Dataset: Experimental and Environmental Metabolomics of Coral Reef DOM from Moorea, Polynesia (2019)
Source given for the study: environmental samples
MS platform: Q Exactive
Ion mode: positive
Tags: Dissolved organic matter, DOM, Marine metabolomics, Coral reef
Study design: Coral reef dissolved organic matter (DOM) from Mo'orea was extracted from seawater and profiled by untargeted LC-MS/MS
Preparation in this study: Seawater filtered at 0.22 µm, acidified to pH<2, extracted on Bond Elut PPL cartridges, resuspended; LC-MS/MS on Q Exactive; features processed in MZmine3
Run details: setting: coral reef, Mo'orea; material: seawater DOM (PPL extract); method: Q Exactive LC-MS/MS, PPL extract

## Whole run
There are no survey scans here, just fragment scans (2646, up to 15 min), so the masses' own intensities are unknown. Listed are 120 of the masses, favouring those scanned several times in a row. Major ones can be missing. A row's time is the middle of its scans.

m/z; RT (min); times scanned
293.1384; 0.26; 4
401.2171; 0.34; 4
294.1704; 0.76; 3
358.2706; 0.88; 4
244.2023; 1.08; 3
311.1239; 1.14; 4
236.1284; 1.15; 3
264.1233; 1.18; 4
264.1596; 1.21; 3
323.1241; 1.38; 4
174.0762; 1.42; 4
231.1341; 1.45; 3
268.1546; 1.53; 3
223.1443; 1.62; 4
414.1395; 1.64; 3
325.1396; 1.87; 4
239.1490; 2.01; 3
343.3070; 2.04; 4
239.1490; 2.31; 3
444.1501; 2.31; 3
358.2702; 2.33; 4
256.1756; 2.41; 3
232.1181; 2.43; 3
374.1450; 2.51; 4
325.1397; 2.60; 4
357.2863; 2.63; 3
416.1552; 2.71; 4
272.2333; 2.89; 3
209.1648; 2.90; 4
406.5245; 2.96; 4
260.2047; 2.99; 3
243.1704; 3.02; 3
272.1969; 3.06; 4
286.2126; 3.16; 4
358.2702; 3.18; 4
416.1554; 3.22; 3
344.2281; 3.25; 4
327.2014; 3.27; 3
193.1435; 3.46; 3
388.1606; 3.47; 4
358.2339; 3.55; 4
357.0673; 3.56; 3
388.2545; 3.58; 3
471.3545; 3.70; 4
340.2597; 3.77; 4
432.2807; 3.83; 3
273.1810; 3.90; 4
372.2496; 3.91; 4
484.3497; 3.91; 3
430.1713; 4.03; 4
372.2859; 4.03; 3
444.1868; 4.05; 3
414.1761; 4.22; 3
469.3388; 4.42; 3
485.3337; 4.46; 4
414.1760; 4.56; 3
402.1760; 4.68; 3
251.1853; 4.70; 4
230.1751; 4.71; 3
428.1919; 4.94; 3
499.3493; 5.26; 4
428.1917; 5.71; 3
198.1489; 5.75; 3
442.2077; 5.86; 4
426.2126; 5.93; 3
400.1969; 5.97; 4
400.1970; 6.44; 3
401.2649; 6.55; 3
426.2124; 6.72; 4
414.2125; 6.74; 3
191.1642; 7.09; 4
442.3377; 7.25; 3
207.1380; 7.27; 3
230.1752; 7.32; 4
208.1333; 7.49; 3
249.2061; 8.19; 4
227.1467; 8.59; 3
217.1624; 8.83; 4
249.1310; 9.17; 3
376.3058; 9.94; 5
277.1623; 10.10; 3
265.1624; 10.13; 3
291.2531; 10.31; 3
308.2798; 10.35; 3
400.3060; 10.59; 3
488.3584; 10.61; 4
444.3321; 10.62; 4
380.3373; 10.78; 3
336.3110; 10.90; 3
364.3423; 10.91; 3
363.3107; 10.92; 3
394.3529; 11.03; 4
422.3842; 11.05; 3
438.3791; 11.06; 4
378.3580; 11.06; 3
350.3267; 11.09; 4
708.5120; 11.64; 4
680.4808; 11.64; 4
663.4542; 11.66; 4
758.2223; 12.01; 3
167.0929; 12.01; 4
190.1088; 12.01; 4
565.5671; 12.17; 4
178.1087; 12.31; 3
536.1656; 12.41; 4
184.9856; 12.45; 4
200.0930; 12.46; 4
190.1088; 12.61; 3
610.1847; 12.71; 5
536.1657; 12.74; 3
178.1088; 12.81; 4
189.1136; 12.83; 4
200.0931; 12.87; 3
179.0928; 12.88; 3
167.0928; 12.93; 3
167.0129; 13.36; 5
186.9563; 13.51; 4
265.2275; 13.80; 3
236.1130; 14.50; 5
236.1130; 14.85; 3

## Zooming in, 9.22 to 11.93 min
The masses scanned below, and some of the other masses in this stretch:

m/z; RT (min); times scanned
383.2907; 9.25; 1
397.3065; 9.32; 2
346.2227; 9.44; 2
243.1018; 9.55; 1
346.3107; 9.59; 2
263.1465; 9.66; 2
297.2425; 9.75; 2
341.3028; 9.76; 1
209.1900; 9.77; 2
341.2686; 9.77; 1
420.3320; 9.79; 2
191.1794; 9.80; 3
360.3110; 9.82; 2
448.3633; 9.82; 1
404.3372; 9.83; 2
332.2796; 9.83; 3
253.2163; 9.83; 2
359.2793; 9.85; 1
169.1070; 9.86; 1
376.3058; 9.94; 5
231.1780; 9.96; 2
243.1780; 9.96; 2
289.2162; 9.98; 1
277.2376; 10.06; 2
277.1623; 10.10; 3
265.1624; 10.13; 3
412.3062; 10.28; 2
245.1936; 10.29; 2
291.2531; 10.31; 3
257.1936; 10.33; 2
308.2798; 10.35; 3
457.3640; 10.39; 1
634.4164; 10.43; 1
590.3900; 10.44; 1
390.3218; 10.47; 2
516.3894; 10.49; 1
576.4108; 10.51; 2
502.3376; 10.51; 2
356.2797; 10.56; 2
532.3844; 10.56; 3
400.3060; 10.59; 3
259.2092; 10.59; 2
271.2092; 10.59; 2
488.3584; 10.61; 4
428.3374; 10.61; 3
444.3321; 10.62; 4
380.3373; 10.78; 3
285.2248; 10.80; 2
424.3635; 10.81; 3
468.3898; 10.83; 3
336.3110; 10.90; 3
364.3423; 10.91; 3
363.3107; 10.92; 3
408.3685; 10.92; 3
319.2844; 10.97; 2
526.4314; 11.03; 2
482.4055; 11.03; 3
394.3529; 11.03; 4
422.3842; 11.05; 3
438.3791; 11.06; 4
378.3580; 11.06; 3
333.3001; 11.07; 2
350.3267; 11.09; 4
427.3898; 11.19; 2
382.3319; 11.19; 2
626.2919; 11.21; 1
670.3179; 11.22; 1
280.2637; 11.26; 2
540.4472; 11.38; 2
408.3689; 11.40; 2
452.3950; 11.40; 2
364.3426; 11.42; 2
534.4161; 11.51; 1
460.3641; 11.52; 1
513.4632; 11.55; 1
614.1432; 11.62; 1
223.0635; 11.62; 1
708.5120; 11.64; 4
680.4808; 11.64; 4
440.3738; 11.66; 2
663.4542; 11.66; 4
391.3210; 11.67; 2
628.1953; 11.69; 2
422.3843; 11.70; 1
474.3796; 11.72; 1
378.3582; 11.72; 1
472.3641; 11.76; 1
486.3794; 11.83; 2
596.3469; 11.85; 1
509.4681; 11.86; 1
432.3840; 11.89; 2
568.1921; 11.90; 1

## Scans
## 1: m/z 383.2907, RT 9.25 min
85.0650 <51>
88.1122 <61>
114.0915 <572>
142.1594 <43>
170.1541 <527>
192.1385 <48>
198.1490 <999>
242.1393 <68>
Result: Likely formula C21H38N2O4 ([M+H]+, ion C21H39N2O4+). (p = 0.81).
Fragment ions: 242.1393 C12H20NO4+ | 198.1490 C11H20NO2+ | 192.1385 C12H18NO+ | 170.1541 C10H20NO+ | 142.1594 C9H20N+ | 114.0915 C6H12NO+ | 88.1122 C5H14N+ | 85.0650 C5H9O+

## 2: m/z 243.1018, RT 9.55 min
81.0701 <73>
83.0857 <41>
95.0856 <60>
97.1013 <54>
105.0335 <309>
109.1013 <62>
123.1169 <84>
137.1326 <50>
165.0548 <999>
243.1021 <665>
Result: Ion formula C15H15O3+; adduct and structure open. (p = 1.00).
Fragment ions: 243.1021 precursor | 165.0548 C9H9O3+ (loss of C6H6) | 105.0335 C7H5O+ | 95.0856 C7H11+ | 81.0701 C6H9+

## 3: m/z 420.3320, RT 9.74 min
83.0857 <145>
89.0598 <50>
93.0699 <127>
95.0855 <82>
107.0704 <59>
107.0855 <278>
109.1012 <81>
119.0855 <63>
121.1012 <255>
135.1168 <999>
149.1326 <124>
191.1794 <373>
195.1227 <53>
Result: Likely formula C22H42O6 ([M+NH4]+, ion C22H46NO6+). (p = 0.76).
Fragment ions: 195.1227 C8H19O5+ | 191.1794 C14H23+ | 149.1326 C11H17+ | 135.1168 C10H15+ | 121.1012 C9H13+ | 119.0855 C9H11+ | 109.1012 C8H13+ | 107.0855 C8H11+ | 107.0704 C4H11O3+ | 95.0855 C7H11+ | 93.0699 C7H9+ | 83.0857 C6H11+

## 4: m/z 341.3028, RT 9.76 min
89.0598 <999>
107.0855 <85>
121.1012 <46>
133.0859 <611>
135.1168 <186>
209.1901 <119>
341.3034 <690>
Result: By mass alone: 135.1168 C10H15+, 133.0859 C6H13O3+, 107.0855 C8H11+, 89.0598 C4H9O2+. Often a marker: 133.0859 (polyethylene glycol unit), 89.0598 (polyethylene glycol unit); isomers are possible.

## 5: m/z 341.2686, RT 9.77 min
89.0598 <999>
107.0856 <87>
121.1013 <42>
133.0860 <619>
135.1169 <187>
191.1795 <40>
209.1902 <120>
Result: Likely formula C20H36O4 ([M+H]+, ion C20H37O4+). (p = 0.77).
Fragment ions: 209.1902 C14H25O+ | 191.1795 C14H23+ | 135.1169 C10H15+ | 121.1013 C9H13+ | 107.0856 C8H11+

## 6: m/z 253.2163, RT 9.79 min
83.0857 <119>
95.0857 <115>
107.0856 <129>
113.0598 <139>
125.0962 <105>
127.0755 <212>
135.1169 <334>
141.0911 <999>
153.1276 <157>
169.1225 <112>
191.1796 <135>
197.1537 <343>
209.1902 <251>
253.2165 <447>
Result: Ion formula C16H29O2+; adduct and structure open. (p = 0.98).
Fragment ions: 253.2165 precursor | 209.1902 C14H25O+ (loss of C2H4O) | 197.1537 C12H21O2+ (loss of C4H8) | 191.1796 C14H23+ (loss of C2H6O2) | 169.1225 C10H17O2+ (loss of C6H12) | 153.1276 C10H17O+ | 141.0911 C8H13O2+ | 135.1169 C10H15+ | 127.0755 C7H11O2+ | 125.0962 C8H13O+ | 113.0598 C6H9O2+ | 107.0856 C8H11+ | 95.0857 C7H11+ | 83.0857 C6H11+

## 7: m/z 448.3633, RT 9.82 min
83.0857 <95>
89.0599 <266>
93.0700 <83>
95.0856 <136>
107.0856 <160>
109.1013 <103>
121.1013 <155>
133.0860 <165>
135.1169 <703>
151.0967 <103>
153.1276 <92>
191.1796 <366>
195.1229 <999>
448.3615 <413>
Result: Ion formula C24H50NO6+; adduct and structure open. (p = 0.98).
Fragment ions: 448.3615 precursor | 195.1229 C8H19O5+ | 191.1796 C14H23+ | 153.1276 C10H17O+ | 151.0967 C6H15O4+ | 135.1169 C10H15+ | 121.1013 C9H13+ | 109.1013 C8H13+ | 107.0856 C8H11+ | 95.0856 C7H11+ | 93.0700 C7H9+ | 83.0857 C6H11+

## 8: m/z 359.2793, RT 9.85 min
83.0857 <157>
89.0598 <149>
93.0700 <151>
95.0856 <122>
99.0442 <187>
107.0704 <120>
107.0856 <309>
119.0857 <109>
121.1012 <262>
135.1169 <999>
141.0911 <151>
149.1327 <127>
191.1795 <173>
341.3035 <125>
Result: Likely formula C20H38O5 ([M+H]+, ion C20H39O5+). (p = 0.86).
Fragment ions: 191.1795 C14H23+ | 149.1327 C11H17+ | 141.0911 C8H13O2+ | 135.1169 C10H15+ | 121.1012 C9H13+ | 119.0857 C9H11+ | 107.0856 C8H11+ | 107.0704 C4H11O3+ | 99.0442 C5H7O2+ | 95.0856 C7H11+ | 93.0700 C7H9+ | 83.0857 C6H11+

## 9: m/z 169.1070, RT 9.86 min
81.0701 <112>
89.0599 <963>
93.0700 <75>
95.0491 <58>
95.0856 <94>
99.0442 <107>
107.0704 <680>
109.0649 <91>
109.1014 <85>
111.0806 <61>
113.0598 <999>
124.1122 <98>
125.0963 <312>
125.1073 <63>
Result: Ion formula C6H17O5+; adduct and structure open. This ion alone may not settle the call. (p = 0.98).
Fragment ions: 107.0704 C4H11O3+ (loss of C2H6O2) | 99.0442 C5H7O2+ | 89.0599 C4H9O2+

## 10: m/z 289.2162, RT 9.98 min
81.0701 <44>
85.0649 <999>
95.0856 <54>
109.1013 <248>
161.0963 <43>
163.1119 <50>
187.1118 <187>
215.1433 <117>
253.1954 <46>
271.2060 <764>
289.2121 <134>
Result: Ion formula C19H29O2+; adduct and structure open. (p = 1.00).
Fragment ions: 271.2060 C19H27O+ (loss of H2O) | 253.1954 C19H25+ (loss of 2 H2O) | 215.1433 C15H19O+ (loss of C4H10O) | 187.1118 C13H15O+ | 163.1119 C11H15O+ | 161.0963 C11H13O+ | 109.1013 C8H13+ | 95.0856 C7H11+ | 85.0649 C5H9O+ | 81.0701 C6H9+

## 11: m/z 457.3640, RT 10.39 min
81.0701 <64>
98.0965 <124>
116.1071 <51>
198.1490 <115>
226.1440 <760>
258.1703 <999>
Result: Best formula C25H48N2O5 as [M+H]+; not identified further.
Fragment ions: 258.1703 C13H24NO4+ | 226.1440 C12H20NO3+ | 198.1490 C11H20NO2+ | 116.1071 C6H14NO+ | 98.0965 C6H12N+ | 81.0701 C6H9+

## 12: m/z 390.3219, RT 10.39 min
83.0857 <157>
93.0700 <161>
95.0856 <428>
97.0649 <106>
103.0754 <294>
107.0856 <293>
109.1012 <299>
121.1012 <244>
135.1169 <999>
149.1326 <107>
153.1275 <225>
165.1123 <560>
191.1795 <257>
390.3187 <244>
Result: Likely formula C21H40O5 ([M+NH4]+, ion C21H44NO5+). (p = 0.90).
Fragment ions: 390.3187 precursor | 191.1795 C14H23+ | 165.1123 C7H17O4+ | 153.1275 C10H17O+ | 149.1326 C11H17+ | 135.1169 C10H15+ | 121.1012 C9H13+ | 109.1012 C8H13+ | 107.0856 C8H11+ | 103.0754 C5H11O2+ | 97.0649 C6H9O+ | 95.0856 C7H11+ | 93.0700 C7H9+ | 83.0857 C6H11+

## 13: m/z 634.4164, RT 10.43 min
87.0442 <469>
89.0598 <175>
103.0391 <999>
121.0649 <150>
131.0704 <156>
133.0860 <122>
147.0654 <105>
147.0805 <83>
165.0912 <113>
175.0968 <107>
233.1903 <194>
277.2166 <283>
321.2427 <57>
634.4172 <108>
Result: Likely formula C32H56O11 ([M+NH4]+, ion C32H60NO11+). (p = 0.99). Likely class: Benzene and substituted derivatives.
Candidates for C32H56O11 [M+NH4]+, with the chance of each: CC(C)(C)CC(C)(C)c1ccc(OCCOCCOCCOCCOCCOCCOCCOCCOCC(=O)O)cc1 (in silico) 0.09 | CCCCCCCCc1ccccc1OCCOCCOCCOCCOCCOCCOCCOCCOCC(=O)O 0.06 | CCCCCCCCc1ccc(OCCOCCOCCOCCOCCOCCOCCOCCOCC(=O)O)cc1 0.03 | none of these 0.82
Fragment ions: 634.4172 precursor | 321.2427 C20H33O3+ | 277.2166 C18H29O2+ | 233.1903 C16H25O+ | 175.0968 C8H15O4+ | 165.0912 C10H13O2+ | 147.0805 C10H11O+ | 147.0654 C6H11O4+ | 133.0860 C6H13O3+ | 131.0704 C6H11O3+ | 121.0649 C8H9O+ | 103.0391 C4H7O3+ | 89.0598 C4H9O2+ | 87.0442 C4H7O2+

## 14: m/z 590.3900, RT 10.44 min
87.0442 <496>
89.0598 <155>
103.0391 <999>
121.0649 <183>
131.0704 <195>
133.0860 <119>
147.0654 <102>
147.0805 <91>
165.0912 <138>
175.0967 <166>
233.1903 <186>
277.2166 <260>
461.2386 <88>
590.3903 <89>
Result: Likely formula C30H52O10 ([M+NH4]+, ion C30H56NO10+). (p = 0.99).
Candidates for C30H52O10 [M+NH4]+, with the chance of each: CC(C)(C)CC(C)(C)c1ccc(OCCOCCOCCOCCOCCOCCOCCOCC(=O)O)cc1 (in silico) 0.18 | CCCCCCCCc1ccc(OCCOCCOCCOCCOCCOCCOCCOCC(=O)O)cc1 0.07 | none of these 0.75
Fragment ions: 590.3903 precursor | 461.2386 C22H37O10+ | 277.2166 C18H29O2+ | 233.1903 C16H25O+ | 175.0967 C8H15O4+ | 165.0912 C10H13O2+ | 147.0805 C10H11O+ | 147.0654 C6H11O4+ | 133.0860 C6H13O3+ | 131.0704 C6H11O3+ | 121.0649 C8H9O+ | 103.0391 C4H7O3+ | 89.0598 C4H9O2+ | 87.0442 C4H7O2+

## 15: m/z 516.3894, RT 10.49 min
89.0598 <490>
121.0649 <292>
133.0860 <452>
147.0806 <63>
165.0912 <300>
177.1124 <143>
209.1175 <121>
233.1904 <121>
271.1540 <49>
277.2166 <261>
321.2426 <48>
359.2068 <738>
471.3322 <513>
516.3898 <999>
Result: Likely formula C28H50O7 ([M+NH4]+, ion C28H54NO7+). (p = 0.92).
Fragment ions: 516.3898 precursor | 471.3322 C26H47O7+ (loss of C2H7N) | 359.2068 C18H31O7+ | 277.2166 C18H29O2+ | 271.1540 C14H23O5+ | 233.1904 C16H25O+ | 209.1175 C12H17O3+ | 165.0912 C10H13O2+ | 147.0806 C10H11O+ | 121.0649 C8H9O+

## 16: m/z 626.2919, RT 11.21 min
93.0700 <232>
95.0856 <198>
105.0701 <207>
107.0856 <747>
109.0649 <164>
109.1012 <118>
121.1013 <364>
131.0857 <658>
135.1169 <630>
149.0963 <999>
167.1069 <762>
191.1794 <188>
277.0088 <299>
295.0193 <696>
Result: By mass alone: 167.1069 C10H15O2+, 149.0963 C10H13O+, 135.1169 C10H15+, 131.0857 C10H11+, 121.1013 C9H13+, 109.1012 C8H13+, 109.0649 C7H9O+, 107.0856 C8H11+, 105.0701 C8H9+, 95.0856 C7H11+, 93.0700 C7H9+. Formula candidates: C29H44N3O12+ 0.26.

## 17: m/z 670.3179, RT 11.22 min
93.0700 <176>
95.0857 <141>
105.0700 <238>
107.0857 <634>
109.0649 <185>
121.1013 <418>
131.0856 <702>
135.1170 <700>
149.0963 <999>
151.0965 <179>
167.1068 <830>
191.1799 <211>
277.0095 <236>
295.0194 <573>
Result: By mass alone: 167.1068 C10H15O2+, 151.0965 C6H15O4+, 149.0963 C10H13O+, 135.1170 C10H15+, 131.0856 C10H11+, 121.1013 C9H13+, 109.0649 C7H9O+, 107.0857 C8H11+, 105.0700 C8H9+, 95.0857 C7H11+, 93.0700 C7H9+.

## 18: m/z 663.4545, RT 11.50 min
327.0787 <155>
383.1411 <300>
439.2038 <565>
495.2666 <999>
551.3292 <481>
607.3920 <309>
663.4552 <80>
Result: C42H63O4P, seen as [M+H]+. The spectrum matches Tris(2,4-di-tert-butylphenyl)phosphate, c1(OP(=O)(Oc2ccc(C(C)(C)C)cc2C(C)(C)C)Oc2ccc(C(C)(C)C)cc2C(C)(C)C)ccc(C(C)(C)C)cc1C(C)(C)C (MSI level 2).
Fragment ions: 663.4552 precursor | 607.3920 C38H56O4P+ (loss of C4H8) | 551.3292 C34H48O4P+ | 495.2666 C30H40O4P+ | 439.2038 C26H32O4P+ | 383.1411 C22H24O4P+

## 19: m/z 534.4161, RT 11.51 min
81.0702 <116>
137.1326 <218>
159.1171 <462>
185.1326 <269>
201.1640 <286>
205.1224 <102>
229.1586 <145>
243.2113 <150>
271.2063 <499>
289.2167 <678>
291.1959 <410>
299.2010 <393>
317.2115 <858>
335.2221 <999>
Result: Tentative composition C32H56NO5+. This scan alone may not settle the call. (p = 0.74).
Fragment ions: 335.2221 C20H31O4+ | 317.2115 C20H29O3+ | 291.1959 C18H27O3+ | 289.2167 C19H29O2+ | 271.2063 C19H27O+ | 243.2113 C18H27+ | 229.1586 C16H21O+ | 205.1224 C13H17O2+ | 201.1640 C15H21+ | 185.1326 C14H17+ | 159.1171 C12H15+ | 137.1326 C10H17+ | 81.0702 C6H9+

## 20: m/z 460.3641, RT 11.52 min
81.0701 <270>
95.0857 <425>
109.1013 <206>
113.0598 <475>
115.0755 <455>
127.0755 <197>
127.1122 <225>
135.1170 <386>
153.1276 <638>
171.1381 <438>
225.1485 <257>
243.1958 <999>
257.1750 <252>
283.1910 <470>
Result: Tentative composition C25H50NO6+. (p = 0.52).
Fragment ions: 257.1750 C14H25O4+ | 243.1958 C14H27O3+ | 225.1485 C13H21O3+ | 171.1381 C10H19O2+ | 153.1276 C10H17O+ | 135.1170 C10H15+ | 127.1122 C8H15O+ | 127.0755 C7H11O2+ | 115.0755 C6H11O2+ | 113.0598 C6H9O2+ | 109.1013 C8H13+ | 95.0857 C7H11+ | 81.0701 C6H9+

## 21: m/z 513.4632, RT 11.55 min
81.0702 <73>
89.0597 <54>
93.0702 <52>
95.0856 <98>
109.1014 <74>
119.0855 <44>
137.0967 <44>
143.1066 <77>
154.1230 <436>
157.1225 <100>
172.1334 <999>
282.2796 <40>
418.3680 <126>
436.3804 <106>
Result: Likely formula C30H57NO4 ([M+NH4]+, ion C30H61N2O4+). (p = 0.81).
Fragment ions: 418.3680 C27H48NO2+ | 282.2796 C18H36NO+ | 172.1334 C9H18NO2+ | 157.1225 C9H17O2+ | 154.1230 C9H16NO+ | 143.1066 C8H15O2+ | 137.0967 C9H13O+ | 119.0855 C9H11+ | 109.1014 C8H13+ | 95.0856 C7H11+ | 93.0702 C7H9+ | 81.0702 C6H9+

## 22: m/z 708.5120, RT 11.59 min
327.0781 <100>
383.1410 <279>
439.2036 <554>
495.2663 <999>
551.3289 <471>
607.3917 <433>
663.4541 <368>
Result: Reads as siloxane background ion. This scan alone may not settle the call. (p = 0.93)

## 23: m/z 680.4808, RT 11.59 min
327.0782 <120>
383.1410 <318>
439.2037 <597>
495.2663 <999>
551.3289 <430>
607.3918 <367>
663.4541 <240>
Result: Elutes with scan 18, and the two masses fit one molecule, C42H63O4P, as [M+H]+ there and [M+NH4]+ here. Likely Tris(2,4-di-tert-butylphenyl)phosphate, CC(C)(C)c1ccc(OP(=O)(Oc2ccc(C(C)(C)C)cc2C(C)(C)C)Oc2ccc(C(C)(C)C)cc2C(C)(C)C)c(C(C)(C)C)c1 (C42H63O4P, [M+NH4]+). (p = 0.85).
Candidates for C42H63O4P [M+NH4]+, with the chance of each: Tris(2,4-di-tert-butylphenyl)phosphate, CC(C)(C)c1ccc(OP(=O)(Oc2ccc(C(C)(C)C)cc2C(C)(C)C)Oc2ccc(C(C)(C)C)cc2C(C)(C)C)c(C(C)(C)C)c1 0.85 | none of these 0.15
Fragment ions: 663.4541 C42H64O4P+ (loss of NH3) | 607.3918 C38H56O4P+ (loss of C4H11N) | 551.3289 C34H48O4P+ | 495.2663 C30H40O4P+ | 439.2037 C26H32O4P+ | 383.1410 C22H24O4P+ | 327.0782 C18H16O4P+

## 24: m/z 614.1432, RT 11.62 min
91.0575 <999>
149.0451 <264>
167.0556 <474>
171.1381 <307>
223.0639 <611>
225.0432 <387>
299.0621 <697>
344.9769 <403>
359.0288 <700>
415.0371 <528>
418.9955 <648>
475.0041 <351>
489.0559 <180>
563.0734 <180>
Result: Reads as siloxane background ion. (p = 0.95)

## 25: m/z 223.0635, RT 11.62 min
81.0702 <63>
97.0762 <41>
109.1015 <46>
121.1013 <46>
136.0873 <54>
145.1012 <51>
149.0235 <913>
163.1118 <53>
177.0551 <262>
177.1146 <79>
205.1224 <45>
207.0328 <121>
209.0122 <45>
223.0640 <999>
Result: Reads as calcium adduct ion (CaC10H15O3+). (p = 0.57)

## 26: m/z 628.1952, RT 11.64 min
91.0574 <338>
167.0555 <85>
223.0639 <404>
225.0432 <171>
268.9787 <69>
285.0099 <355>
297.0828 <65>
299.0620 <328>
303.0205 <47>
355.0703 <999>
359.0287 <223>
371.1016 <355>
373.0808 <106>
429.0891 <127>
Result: Reads as siloxane background ion. (p = 0.95)

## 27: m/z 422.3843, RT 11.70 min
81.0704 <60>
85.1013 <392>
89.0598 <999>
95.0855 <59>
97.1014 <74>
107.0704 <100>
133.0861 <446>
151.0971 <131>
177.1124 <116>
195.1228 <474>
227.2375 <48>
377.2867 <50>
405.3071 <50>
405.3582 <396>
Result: [M+NH4]+ of C23H48O5; a weak lead is 2-[2-[2-(2-pentadecoxyethoxy)ethoxy]ethoxy]ethanol, CCCCCCCCCCCCCCCOCCOCCOCCOCCO or something close to it. (p = 0.54).
Fragment ions: 405.3582 C23H49O5+ (loss of NH3) | 227.2375 C15H31O+ | 195.1228 C8H19O5+ | 151.0971 C6H15O4+ | 107.0704 C4H11O3+ | 97.1014 C7H13+ | 95.0855 C7H11+ | 85.1013 C6H13+ | 81.0704 C6H9+

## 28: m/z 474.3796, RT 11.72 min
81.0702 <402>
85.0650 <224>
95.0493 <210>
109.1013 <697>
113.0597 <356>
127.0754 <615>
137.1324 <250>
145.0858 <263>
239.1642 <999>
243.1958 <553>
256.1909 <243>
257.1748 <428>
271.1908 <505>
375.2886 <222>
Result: Tentative composition C26H52NO6+. (p = 0.75).
Fragment ions: 375.2886 C24H39O3+ | 271.1908 C15H27O4+ | 257.1748 C14H25O4+ | 256.1909 C14H26NO3+ | 243.1958 C14H27O3+ | 239.1642 C14H23O3+ | 145.0858 C7H13O3+ | 137.1324 C10H17+ | 127.0754 C7H11O2+ | 113.0597 C6H9O2+ | 109.1013 C8H13+ | 95.0493 C6H7O+ | 85.0650 C5H9O+ | 81.0702 C6H9+

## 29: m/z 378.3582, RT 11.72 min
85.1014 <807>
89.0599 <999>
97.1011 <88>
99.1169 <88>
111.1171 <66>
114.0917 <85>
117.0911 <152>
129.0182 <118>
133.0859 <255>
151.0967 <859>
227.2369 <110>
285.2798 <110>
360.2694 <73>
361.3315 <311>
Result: [M+NH4]+ of C21H44O4; a weak lead is 2-[2-(2-pentadecoxyethoxy)ethoxy]ethanol, CCCCCCCCCCCCCCCOCCOCCOCCO or something close to it. (p = 0.63).
Fragment ions: 361.3315 C21H45O4+ (loss of NH3) | 285.2798 C18H37O2+ | 151.0967 C6H15O4+ | 117.0911 C6H13O2+ | 111.1171 C8H15+ | 99.1169 C7H15+ | 97.1011 C7H13+ | 85.1014 C6H13+

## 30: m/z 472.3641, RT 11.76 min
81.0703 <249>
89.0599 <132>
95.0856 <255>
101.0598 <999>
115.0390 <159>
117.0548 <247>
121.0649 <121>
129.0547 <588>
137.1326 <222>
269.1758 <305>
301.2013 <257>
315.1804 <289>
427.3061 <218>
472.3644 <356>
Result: Likely formula C26H46O6 ([M+NH4]+, ion C26H50NO6+). This scan alone may not settle the call. (p = 0.77).
Fragment ions: 472.3644 precursor | 427.3061 C24H43O6+ (loss of C2H7N) | 315.1804 C16H27O6+ | 301.2013 C16H29O5+ | 269.1758 C15H25O4+ | 137.1326 C10H17+ | 129.0547 C6H9O3+ | 121.0649 C8H9O+ | 117.0548 C5H9O3+ | 115.0390 C5H7O3+ | 101.0598 C5H9O2+ | 95.0856 C7H11+ | 81.0703 C6H9+

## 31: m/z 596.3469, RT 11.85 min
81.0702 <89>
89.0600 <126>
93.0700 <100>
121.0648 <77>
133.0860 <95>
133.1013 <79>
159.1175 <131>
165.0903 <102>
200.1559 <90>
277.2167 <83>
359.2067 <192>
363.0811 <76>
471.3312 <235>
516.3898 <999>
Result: Losses from the precursor: SO3 to 516.3898. By mass alone: 159.1175 C12H15+, 133.1013 C10H13+, 133.0860 C6H13O3+, 121.0648 C8H9O+, 93.0700 C7H9+, 89.0600 C4H9O2+, 81.0702 C6H9+. Formula candidates: C28H56NO8P2+ 0.09.

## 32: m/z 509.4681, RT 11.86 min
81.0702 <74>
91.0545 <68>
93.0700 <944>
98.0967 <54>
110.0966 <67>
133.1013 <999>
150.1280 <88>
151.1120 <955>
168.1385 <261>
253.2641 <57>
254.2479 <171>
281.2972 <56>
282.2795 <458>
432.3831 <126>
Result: Tentative composition C31H61N2O3+. This ion alone may not settle the call. (p = 0.86).
Fragment ions: 432.3831 C28H50NO2+ | 282.2795 C18H36NO+ | 254.2479 C16H32NO+ | 253.2641 C16H33N2+ | 168.1385 C10H18NO+ | 151.1120 C10H15O+ | 150.1280 C10H16N+ | 133.1013 C10H13+ | 110.0966 C7H12N+ | 98.0967 C6H12N+ | 93.0700 C7H9+ | 91.0545 C7H7+ | 81.0702 C6H9+

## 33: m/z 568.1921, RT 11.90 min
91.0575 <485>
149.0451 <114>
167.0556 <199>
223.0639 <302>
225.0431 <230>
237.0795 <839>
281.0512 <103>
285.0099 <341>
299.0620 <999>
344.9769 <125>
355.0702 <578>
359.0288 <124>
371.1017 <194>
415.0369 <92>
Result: By mass alone: 149.0451 C5H9O5+.

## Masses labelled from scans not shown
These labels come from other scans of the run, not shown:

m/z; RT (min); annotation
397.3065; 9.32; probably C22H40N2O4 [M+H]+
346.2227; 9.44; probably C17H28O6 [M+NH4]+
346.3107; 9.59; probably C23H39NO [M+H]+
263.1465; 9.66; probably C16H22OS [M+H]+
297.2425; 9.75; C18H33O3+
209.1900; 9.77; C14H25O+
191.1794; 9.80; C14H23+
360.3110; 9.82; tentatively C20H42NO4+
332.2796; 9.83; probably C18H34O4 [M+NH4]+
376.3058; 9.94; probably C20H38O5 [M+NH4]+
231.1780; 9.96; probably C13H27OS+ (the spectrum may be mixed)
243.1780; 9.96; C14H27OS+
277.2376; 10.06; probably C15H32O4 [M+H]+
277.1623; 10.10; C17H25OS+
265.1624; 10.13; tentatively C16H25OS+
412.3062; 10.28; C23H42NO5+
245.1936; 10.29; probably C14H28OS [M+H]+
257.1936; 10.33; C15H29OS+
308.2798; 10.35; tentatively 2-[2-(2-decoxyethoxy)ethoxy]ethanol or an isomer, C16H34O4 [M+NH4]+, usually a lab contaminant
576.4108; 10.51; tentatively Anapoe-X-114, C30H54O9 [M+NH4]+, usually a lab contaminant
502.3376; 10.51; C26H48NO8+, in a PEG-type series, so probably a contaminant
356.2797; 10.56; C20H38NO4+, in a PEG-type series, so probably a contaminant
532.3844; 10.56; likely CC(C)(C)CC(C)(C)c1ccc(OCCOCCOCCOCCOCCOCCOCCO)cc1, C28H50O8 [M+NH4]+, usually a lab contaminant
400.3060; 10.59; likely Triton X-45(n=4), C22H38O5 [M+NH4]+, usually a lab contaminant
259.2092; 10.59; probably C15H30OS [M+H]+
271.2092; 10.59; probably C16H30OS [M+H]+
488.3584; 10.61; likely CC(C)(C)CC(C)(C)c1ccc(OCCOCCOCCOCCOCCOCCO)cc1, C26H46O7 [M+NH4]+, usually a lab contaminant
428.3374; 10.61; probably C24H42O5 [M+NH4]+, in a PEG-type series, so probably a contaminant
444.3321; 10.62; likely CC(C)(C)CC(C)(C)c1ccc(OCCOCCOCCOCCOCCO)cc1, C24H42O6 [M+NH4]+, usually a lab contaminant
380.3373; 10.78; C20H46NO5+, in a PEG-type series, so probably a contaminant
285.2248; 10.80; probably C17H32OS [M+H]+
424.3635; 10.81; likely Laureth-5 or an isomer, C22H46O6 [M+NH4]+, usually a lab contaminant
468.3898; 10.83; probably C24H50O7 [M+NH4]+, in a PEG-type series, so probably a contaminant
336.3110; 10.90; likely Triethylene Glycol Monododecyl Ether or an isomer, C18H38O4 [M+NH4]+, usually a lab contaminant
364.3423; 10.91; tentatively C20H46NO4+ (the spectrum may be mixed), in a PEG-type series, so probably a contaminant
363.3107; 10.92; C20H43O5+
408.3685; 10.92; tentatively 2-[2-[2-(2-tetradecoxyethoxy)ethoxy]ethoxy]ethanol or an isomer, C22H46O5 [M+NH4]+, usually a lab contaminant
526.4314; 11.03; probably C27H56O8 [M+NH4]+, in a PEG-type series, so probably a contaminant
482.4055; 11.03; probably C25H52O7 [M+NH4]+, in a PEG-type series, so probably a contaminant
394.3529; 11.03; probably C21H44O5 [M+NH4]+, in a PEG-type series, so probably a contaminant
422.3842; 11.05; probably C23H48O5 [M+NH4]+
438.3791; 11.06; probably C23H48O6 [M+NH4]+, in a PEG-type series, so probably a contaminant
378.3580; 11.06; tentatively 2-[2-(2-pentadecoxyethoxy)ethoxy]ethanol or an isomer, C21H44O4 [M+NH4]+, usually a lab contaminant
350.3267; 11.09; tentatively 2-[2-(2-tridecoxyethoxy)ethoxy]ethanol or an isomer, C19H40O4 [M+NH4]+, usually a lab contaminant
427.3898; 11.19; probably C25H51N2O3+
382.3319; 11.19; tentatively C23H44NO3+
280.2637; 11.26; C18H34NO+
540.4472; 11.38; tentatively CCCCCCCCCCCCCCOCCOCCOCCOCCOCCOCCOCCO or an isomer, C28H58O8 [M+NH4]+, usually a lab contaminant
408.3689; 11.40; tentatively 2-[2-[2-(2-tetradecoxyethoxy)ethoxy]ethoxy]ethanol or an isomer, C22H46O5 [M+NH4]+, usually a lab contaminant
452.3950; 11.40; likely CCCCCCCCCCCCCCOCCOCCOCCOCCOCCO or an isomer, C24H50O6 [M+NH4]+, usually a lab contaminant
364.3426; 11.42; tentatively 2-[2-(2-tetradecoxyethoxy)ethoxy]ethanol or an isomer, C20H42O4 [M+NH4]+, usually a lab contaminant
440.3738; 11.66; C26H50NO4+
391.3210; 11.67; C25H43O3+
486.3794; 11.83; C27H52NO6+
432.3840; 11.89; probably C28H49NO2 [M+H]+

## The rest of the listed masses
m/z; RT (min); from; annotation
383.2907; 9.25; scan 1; probably C21H38N2O4 [M+H]+
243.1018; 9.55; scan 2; C15H15O3+
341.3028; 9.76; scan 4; not assigned
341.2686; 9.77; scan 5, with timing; probably [M+H-H2O]+ of the molecule that gives 359.2793 (C20H38O5)
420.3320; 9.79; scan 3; probably C22H42O6 [M+NH4]+
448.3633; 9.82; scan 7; C24H50NO6+
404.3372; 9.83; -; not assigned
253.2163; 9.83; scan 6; C16H29O2+
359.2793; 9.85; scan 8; probably C20H38O5 [M+H]+
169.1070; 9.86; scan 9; probably C6H17O5+
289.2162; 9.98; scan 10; C19H29O2+
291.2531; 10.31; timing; probably [M+H]+ of the molecule that gives 308.2798 (tentatively 2-[2-(2-decoxyethoxy)ethoxy]ethanol or an isomer), usually a lab contaminant
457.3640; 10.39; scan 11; probably C25H48N2O5 [M+H]+
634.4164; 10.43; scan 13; probably C32H56O11 [M+NH4]+, in a PEG-type series, so probably a contaminant
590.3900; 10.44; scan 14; probably C30H52O10 [M+NH4]+, in a PEG-type series, so probably a contaminant
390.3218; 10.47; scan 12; probably C21H40O5 [M+NH4]+
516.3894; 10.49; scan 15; probably C28H50O7 [M+NH4]+, in a PEG-type series, so probably a contaminant
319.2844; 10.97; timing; probably [M+H]+ of the molecule that gives 336.3110 (likely Triethylene Glycol Monododecyl Ether or an isomer), usually a lab contaminant
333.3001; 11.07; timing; probably [M+H]+ of the molecule that gives 350.3267 (tentatively 2-[2-(2-tridecoxyethoxy)ethoxy]ethanol or an isomer), usually a lab contaminant
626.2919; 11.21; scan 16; not assigned
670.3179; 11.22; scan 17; not assigned
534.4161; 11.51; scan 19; tentatively C32H56NO5+
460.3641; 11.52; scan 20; tentatively C25H50NO6+
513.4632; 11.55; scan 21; probably C30H57NO4 [M+NH4]+
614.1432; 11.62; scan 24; probably a siloxane background ion
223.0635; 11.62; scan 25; probably a calcium adduct ion
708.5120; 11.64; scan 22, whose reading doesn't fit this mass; not assigned
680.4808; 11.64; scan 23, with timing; probably [M+NH4]+ of the molecule that gives 663.4542 (putatively Tris(2,4-di-tert-butylphenyl)phosphate), usually a lab contaminant
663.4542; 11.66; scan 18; putatively Tris(2,4-di-tert-butylphenyl)phosphate, C42H63O4P [M+H]+, usually a lab contaminant
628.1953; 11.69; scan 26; probably a siloxane background ion
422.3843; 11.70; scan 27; tentatively 2-[2-[2-(2-pentadecoxyethoxy)ethoxy]ethoxy]ethanol or an isomer, C23H48O5 [M+NH4]+, usually a lab contaminant
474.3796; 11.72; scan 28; tentatively C26H52NO6+
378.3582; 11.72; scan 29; tentatively 2-[2-(2-pentadecoxyethoxy)ethoxy]ethanol or an isomer, C21H44O4 [M+NH4]+, usually a lab contaminant
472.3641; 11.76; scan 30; probably C26H46O6 [M+NH4]+
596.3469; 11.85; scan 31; not assigned
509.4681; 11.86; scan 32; tentatively C31H61N2O3+
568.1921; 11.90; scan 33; not assigned

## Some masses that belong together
- At 9.85 min, 2 masses probably come from one molecule, C20H38O5: 359.2793 [M+H]+ and 341.2686 [M+H-H2O]+.
- At 10.35 min, 2 masses probably come from one molecule, tentatively 2-[2-(2-decoxyethoxy)ethoxy]ethanol or an isomer (C16H34O4), usually a lab contaminant: 308.2798 [M+NH4]+ and 291.2531 [M+H]+.
- At 10.90 min, 2 masses probably come from one molecule, likely Triethylene Glycol Monododecyl Ether or an isomer (C18H38O4), usually a lab contaminant: 336.3110 [M+NH4]+ and 319.2844 [M+H]+.
- At 11.09 min, 2 masses probably come from one molecule, tentatively 2-[2-(2-tridecoxyethoxy)ethoxy]ethanol or an isomer (C19H40O4), usually a lab contaminant: 350.3267 [M+NH4]+ and 333.3001 [M+H]+.
- At 11.66 min, 2 masses probably come from one molecule, putatively Tris(2,4-di-tert-butylphenyl)phosphate (C42H63O4P), usually a lab contaminant: 663.4542 [M+H]+ and 680.4808 [M+NH4]+.